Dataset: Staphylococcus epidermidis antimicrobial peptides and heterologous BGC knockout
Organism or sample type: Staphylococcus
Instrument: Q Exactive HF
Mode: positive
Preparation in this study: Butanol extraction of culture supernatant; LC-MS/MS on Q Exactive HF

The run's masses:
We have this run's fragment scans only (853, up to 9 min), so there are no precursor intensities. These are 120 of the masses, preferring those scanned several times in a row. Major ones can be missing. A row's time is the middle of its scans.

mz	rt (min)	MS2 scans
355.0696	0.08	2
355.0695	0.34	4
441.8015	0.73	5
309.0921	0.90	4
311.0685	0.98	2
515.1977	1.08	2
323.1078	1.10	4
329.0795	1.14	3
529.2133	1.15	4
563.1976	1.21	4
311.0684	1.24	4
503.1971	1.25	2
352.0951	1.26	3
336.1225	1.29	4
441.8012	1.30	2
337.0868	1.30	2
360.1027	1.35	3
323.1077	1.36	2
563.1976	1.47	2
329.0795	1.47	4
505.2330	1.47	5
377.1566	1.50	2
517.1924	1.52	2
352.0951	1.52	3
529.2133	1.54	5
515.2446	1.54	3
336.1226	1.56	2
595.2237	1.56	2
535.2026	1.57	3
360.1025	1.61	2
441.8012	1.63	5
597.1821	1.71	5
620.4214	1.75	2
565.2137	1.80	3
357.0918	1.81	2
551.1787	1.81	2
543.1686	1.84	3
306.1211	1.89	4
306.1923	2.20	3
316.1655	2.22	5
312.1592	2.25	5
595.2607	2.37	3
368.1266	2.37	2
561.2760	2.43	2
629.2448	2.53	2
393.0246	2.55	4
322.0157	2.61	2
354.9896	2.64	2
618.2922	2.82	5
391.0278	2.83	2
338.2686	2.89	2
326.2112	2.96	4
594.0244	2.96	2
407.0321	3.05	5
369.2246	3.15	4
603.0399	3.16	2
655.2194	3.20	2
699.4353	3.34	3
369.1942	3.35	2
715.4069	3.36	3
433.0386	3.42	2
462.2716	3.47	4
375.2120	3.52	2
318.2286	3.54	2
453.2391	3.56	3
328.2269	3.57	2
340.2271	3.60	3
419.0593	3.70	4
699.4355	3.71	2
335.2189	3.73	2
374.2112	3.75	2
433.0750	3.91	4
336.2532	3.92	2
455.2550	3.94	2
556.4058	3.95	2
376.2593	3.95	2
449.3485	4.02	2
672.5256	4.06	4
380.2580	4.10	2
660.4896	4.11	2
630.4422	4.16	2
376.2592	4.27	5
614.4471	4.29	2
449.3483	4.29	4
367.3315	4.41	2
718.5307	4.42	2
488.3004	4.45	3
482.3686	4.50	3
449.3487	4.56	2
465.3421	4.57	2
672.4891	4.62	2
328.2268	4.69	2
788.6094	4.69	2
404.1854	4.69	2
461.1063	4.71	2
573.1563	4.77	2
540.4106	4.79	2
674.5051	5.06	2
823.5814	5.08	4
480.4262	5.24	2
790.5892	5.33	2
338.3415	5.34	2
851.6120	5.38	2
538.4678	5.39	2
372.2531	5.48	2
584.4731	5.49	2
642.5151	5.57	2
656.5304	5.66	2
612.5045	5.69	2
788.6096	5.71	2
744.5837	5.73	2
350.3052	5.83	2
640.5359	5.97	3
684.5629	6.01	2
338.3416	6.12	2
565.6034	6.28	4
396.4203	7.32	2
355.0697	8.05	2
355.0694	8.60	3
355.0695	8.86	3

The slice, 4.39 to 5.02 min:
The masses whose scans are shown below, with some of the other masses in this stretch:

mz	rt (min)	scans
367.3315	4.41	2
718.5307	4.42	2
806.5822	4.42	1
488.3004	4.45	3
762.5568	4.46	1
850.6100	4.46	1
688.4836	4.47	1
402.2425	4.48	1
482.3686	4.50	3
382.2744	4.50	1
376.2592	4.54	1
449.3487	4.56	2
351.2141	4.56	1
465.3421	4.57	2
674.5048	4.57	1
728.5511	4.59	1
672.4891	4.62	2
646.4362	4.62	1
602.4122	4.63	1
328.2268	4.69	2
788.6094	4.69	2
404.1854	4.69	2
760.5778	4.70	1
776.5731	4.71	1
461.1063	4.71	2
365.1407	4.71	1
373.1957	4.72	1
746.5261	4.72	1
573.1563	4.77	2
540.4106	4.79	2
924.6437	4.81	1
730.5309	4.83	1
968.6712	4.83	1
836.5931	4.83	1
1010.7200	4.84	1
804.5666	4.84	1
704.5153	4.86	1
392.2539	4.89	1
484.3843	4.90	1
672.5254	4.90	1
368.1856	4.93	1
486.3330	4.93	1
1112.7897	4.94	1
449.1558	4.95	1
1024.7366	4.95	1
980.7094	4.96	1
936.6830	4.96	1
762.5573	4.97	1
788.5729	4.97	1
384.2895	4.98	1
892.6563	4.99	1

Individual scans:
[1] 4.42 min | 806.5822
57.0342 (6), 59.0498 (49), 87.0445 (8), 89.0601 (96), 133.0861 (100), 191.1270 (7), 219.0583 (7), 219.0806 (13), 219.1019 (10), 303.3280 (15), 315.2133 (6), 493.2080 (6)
Fragments with one fitting formula: 133.0861 C6H13O3+, 89.0601 C4H9O2+, 87.0445 C4H7O2+. No formula scored well. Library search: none.

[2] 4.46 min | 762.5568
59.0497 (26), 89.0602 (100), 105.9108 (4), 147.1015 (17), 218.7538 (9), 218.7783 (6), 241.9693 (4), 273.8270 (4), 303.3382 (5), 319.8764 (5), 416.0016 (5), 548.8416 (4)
Ion formula probably C37H80NO14+. Confidence 0.61.
Peak formulas, by exact mass: 59.0497: C3H7O+ | 89.0602: C4H9O2+ | 147.1015: C7H15O3+
Structure candidates for C37H76O14 [M+NH4]+, most likely first: CC(CO)OCC(C)OCC(C)OCC(C)OCC(C)OCC(C)OCC(C)OCC(C)OCC(C)OCC(C)OCC(C)OCCOCCO (in silico) 0.06 | COCC(O)COC(C)COC(C)COC(C)COC(C)COC(C)COC(C)COC(C)COC(C)COC(C)COC(C)COC(C)CO 0.06 | not listed 0.88

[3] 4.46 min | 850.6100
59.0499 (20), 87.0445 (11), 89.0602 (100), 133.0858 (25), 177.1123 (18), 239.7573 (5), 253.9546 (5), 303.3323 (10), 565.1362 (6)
Ion formula probably C41H88NO16+. Confidence 0.57. Class: Organooxygen compounds.
Peak formulas, by exact mass: 59.0499: C3H7O+ | 87.0445: C4H7O2+ | 89.0602: C4H9O2+ | 133.0858: C6H13O3+ | 177.1123: C8H17O4+
Structure candidates for C41H84O16 [M+NH4]+, most likely first: CCCCCCCCCCCOCCOCCOCCOCCOCCOCCOCCOCCOCCOCCOCCOCCOCCOCCOCCO 0.42 | not listed 0.58

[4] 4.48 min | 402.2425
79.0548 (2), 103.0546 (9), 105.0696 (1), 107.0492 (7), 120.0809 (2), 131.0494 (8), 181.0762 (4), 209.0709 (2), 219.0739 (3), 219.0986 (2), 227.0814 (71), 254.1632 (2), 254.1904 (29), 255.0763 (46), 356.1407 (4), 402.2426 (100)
Fragments with one fitting formula: 107.0492 C7H7O+, 103.0546 C8H7+. No formula scored well. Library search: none.

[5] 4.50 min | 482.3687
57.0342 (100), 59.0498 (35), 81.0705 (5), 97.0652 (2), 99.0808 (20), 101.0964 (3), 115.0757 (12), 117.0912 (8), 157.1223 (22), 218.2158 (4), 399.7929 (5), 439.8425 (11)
C24H52NO8+; most likely C24H48O8 as [M+NH4]+. No structure assigned. Confidence 0.87. Class: Organooxygen compounds.
Peak formulas, by exact mass: 57.0342: C3H5O+ | 59.0498: C3H7O+ | 81.0705: C6H9+ | 99.0808: C6H11O+ | 115.0757: C6H11O2+ | 117.0912: C6H13O2+ | 157.1223: C9H17O2+
Structure candidates for C24H48O8 [M+NH4]+, most likely first: C=CCOCC(C)OCC(C)OCC(C)OCC(C)OCC(C)OCC(C)OCC(C)O (in silico) 0.22 | not listed 0.78

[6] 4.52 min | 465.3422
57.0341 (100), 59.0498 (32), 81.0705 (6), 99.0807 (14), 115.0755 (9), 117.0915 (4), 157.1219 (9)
Elutes with scan 5, and the two masses fit one molecule, C24H48O8, as [M+NH4]+ there and [M+H]+ here. The ion is then C24H49O8+.
Peak formulas, by exact mass: 57.0341: C3H5O+ | 59.0498: C3H7O+ | 81.0705: C6H9+ | 99.0807: C6H11O+ | 115.0755: C6H11O2+ | 157.1219: C9H17O2+

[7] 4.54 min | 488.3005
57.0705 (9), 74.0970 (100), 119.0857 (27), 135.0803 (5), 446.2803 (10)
Fragments with one fitting formula: 119.0857 C9H11+, 74.0970 C4H12N+. No formula scored well. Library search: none.

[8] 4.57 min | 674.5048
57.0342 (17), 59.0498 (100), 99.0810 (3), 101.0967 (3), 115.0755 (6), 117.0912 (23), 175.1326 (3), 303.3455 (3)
[M+NH4]+ of C33H68O12, probably PPG (11), CC(O)COC(C)COC(C)COC(C)COC(C)COC(C)COC(C)COC(C)COC(C)COC(C)COC(C)CO. Confidence 0.84. Class: Organooxygen compounds.
Peak formulas, by exact mass: 57.0342: C3H5O+ | 59.0498: C3H7O+ | 115.0755: C6H11O2+ | 117.0912: C6H13O2+
Structure candidates for C33H68O12 [M+NH4]+, most likely first: PPG (11), CC(O)COC(C)COC(C)COC(C)COC(C)COC(C)COC(C)COC(C)COC(C)COC(C)COC(C)CO 0.84 | not listed 0.16

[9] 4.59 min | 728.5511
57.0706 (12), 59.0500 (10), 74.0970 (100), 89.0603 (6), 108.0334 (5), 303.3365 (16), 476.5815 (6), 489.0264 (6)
Fragments with one fitting formula: 89.0603 C4H9O2+, 74.0970 C4H12N+. Candidate ion formulas, none certain: C37H78NO12+, score 0.15. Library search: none.

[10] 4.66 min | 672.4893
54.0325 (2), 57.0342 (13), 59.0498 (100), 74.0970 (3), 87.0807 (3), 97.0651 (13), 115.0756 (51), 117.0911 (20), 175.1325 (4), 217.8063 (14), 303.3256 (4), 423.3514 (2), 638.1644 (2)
C33H70NO12+; most likely C33H66O12 as [M+NH4]+. No structure assigned. Confidence 0.95. Class: Organooxygen compounds.
Peak formulas, by exact mass: 57.0342: C3H5O+ | 59.0498: C3H7O+ | 97.0651: C6H9O+ | 115.0756: C6H11O2+ | 117.0911: C6H13O2+ | 175.1325: C9H19O3+
Structure candidates for C33H66O12 [M+NH4]+, most likely first: CC(O)COC(C)COC(C)COC(C)COC(C)COC(C)COC(C)COC(C)COC(C)COC(C)COCC1CO1 (in silico) 0.08 | CC(CO)OCC(C)OCC(C)OCC(C)OCC(C)OCC(C)OCC(C)OCC(C)OCC(C)OCC(C)OCC1CO1 (in silico) 0.03 | not listed 0.89

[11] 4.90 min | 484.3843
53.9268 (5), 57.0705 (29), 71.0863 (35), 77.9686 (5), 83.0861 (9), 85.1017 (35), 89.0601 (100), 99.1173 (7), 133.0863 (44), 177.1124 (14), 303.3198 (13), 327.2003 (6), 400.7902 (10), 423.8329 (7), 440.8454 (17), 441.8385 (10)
Tentatively CCCCCCCCCCOCCOCCOCCOCCOCCOCCOCCO or a related isomer (C24H50O8, [M+NH4]+). Confidence 0.64. Class: Organooxygen compounds.
Peak formulas, by exact mass: 57.0705: C4H9+ | 71.0863: C5H11+ | 83.0861: C6H11+ | 85.1017: C6H13+ | 89.0601: C4H9O2+ | 99.1173: C7H15+ | 133.0863: C6H13O3+ | 177.1124: C8H17O4+

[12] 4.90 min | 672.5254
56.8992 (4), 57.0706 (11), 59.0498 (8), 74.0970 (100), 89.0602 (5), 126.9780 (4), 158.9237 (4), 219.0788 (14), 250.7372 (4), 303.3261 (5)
Ion formula probably C34H74NO11+. This spectrum alone may not be enough to confirm it. Confidence 0.71.
Peak formulas, by exact mass: 57.0706: C4H9+ | 59.0498: C3H7O+ | 89.0602: C4H9O2+

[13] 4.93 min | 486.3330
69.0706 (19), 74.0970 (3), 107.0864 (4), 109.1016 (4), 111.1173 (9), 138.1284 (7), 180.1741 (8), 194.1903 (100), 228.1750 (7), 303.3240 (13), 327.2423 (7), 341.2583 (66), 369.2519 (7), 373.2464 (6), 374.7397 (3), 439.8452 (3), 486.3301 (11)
Fragments with one fitting formula: 138.1284 C9H16N+, 111.1173 C8H15+. No formula scored well. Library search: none.

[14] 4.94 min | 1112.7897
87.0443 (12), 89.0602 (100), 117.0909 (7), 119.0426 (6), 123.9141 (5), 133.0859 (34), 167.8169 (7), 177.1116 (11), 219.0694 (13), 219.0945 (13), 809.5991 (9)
Tentatively CCCCCCCCCCCCCCOCCOCCOCCOCCOCCOCCOCCOCCOCCOCCOCCOCCOCCOCCOCCOCCOCCOCCOCCOCCO or a related isomer (C54H110O21, [M+NH4]+). Confidence 0.65. Class: Organooxygen compounds.
Peak formulas, by exact mass: 87.0443: C4H7O2+ | 89.0602: C4H9O2+ | 117.0909: C6H13O2+ | 133.0859: C6H13O3+ | 219.0694: C15H9NO+•

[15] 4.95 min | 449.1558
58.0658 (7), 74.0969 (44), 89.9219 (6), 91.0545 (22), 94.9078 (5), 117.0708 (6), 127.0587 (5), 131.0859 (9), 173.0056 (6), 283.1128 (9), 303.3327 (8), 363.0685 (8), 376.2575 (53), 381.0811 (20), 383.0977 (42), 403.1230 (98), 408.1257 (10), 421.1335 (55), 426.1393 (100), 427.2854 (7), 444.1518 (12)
Fragments with one fitting formula: 131.0859 C10H11+, 91.0545 C7H7+, 74.0969 C4H12N+. No formula scored well. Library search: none.

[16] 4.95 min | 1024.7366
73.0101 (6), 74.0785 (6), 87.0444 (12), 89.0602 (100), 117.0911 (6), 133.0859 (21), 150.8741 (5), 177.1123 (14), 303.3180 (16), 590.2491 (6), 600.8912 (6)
C50H106NO19+; most likely C50H102O19 as [M+NH4]+. No structure assigned. This scan alone may not settle the call. Confidence 0.75.
Peak formulas, by exact mass: 87.0444: C4H7O2+ | 89.0602: C4H9O2+ | 117.0911: C6H13O2+ | 133.0859: C6H13O3+ | 177.1123: C8H17O4+
Structure candidates for C50H102O19 [M+NH4]+, most likely first: CCCCCCCCCCCCCCOCCOCCOCCOCCOCCOCCOCCOCCOCCOCCOCCOCCOCCOCCOCCOCCOCCOCCO 0.24 | not listed 0.76

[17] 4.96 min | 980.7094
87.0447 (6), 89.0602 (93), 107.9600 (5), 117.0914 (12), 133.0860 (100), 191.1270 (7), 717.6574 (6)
Fragments with one fitting formula: 133.0860 C6H13O3+, 117.0914 C6H13O2+, 89.0602 C4H9O2+, 87.0447 C4H7O2+. No formula scored well. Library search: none.

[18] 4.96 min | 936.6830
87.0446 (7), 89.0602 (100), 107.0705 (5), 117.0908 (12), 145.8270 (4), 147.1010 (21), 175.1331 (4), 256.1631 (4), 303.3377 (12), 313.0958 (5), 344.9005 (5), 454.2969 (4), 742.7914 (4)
Fragments with one fitting formula: 89.0602 C4H9O2+, 87.0446 C4H7O2+. No formula scored well. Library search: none.

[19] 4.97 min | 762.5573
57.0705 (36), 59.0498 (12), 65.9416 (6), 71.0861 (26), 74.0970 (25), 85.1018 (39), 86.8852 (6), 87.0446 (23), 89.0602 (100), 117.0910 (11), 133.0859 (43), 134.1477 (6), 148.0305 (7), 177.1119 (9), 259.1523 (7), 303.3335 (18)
Ion formula probably C37H80NO14+. Confidence 0.86. Class: Organooxygen compounds.
Peak formulas, by exact mass: 57.0705: C4H9+ | 59.0498: C3H7O+ | 71.0861: C5H11+ | 85.1018: C6H13+ | 87.0446: C4H7O2+ | 89.0602: C4H9O2+ | 117.0910: C6H13O2+ | 133.0859: C6H13O3+ | 177.1119: C8H17O4+

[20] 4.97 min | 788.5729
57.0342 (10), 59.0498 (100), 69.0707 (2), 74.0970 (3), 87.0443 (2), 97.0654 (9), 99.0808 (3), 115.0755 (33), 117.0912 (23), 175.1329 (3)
Ion formula probably C39H82NO14+. Confidence 0.66.
Peak formulas, by exact mass: 57.0342: C3H5O+ | 59.0498: C3H7O+ | 97.0654: C6H9O+ | 115.0755: C6H11O2+ | 117.0912: C6H13O2+

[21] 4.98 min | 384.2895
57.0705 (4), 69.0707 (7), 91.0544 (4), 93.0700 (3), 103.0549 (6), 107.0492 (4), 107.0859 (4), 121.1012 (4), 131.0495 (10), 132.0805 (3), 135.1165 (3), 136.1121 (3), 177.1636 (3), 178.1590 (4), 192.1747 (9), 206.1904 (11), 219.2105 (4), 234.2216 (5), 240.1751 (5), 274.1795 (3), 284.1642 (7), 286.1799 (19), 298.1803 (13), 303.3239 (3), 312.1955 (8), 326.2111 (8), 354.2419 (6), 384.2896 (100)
The ion is C25H38NO2+. Confidence 0.90.
Peak formulas, by exact mass: 57.0705: C4H9+ | 69.0707: C5H9+ | 91.0544: C7H7+ | 93.0700: C7H9+ | 103.0549: C8H7+ | 107.0492: C7H7O+ | 107.0859: C8H11+ | 121.1012: C9H13+ | 131.0495: C9H7O+ | 132.0805: C9H10N+ | 135.1165: C10H15+ | 136.1121: C9H14N+ | 177.1636: C13H21+ | 178.1590: C12H20N+ | 192.1747: C13H22N+ loss of C12H16O2 | 206.1904: C14H24N+ loss of C11H14O2 | 219.2105: C16H27+ loss of C9H11NO2 | 234.2216: C16H28N+ loss of C9H10O2 | 240.1751: C17H22N+ loss of C8H16O2 | 298.1803: C19H24NO2+ loss of C6H14 | 384.2896: C25H38NO2+ (precursor)

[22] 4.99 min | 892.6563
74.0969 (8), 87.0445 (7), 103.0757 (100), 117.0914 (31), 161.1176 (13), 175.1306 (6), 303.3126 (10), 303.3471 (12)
C44H94NO16+; most likely C44H90O16 as [M+NH4]+. No structure assigned. Confidence 0.75. Class: Organooxygen compounds. This scan alone may not settle the call.
Peak formulas, by exact mass: 87.0445: C4H7O2+ | 103.0757: C5H11O2+ | 117.0914: C6H13O2+ | 161.1176: C8H17O3+

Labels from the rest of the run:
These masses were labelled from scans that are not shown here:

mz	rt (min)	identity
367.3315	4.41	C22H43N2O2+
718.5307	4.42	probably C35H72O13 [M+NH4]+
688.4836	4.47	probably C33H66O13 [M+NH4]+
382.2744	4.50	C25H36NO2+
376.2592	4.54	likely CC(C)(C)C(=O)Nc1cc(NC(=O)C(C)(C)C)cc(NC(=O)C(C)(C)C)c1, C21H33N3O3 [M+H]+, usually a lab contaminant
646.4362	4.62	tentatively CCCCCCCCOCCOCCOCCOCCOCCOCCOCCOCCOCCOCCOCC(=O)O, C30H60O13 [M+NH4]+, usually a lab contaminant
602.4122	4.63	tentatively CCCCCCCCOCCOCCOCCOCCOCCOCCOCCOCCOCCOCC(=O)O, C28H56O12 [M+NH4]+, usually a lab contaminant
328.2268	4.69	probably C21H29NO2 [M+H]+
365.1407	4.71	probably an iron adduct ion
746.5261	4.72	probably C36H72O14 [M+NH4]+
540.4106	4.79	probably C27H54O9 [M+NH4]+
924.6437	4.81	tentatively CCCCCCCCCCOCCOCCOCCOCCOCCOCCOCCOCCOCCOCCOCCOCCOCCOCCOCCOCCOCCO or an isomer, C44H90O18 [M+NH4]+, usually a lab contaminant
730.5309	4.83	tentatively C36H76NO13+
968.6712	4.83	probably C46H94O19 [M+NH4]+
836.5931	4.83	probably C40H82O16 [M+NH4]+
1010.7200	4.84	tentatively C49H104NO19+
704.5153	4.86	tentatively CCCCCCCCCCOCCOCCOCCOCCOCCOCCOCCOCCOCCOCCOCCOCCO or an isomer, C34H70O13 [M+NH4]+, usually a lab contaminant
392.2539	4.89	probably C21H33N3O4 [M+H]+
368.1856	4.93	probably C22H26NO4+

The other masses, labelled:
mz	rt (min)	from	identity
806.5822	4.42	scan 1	unassigned
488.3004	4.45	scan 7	unassigned
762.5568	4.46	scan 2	tentatively C37H80NO14+
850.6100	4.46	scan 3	tentatively C41H88NO16+
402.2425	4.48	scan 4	unassigned
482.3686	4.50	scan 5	probably C24H48O8 [M+NH4]+
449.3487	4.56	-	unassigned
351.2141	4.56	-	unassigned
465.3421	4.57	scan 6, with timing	probably [M+H]+ of the molecule that gives 482.3686 (C24H48O8)
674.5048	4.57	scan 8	likely PPG (11), C33H68O12 [M+NH4]+, usually a lab contaminant
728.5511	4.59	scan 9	unassigned
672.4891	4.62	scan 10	probably C33H66O12 [M+NH4]+
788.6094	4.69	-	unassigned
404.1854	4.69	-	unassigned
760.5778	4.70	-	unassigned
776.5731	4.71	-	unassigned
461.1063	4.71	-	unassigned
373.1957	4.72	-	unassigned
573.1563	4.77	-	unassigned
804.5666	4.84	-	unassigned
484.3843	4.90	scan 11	tentatively CCCCCCCCCCOCCOCCOCCOCCOCCOCCOCCO or an isomer, C24H50O8 [M+NH4]+, usually a lab contaminant
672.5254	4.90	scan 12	tentatively C34H74NO11+
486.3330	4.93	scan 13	unassigned
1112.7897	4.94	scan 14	tentatively CCCCCCCCCCCCCCOCCOCCOCCOCCOCCOCCOCCOCCOCCOCCOCCOCCOCCOCCOCCOCCOCCOCCOCCOCCO or an isomer, C54H110O21 [M+NH4]+, usually a lab contaminant
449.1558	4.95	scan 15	unassigned
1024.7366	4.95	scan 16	probably C50H102O19 [M+NH4]+
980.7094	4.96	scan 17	unassigned
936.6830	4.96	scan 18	unassigned
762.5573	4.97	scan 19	tentatively C37H80NO14+
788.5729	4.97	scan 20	tentatively C39H82NO14+
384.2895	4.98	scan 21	C25H38NO2+
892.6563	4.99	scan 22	probably C44H90O16 [M+NH4]+

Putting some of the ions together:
- At 4.50 min, 2 masses probably come from one molecule, C24H48O8: 482.3686 [M+NH4]+ and 465.3421 [M+H]+.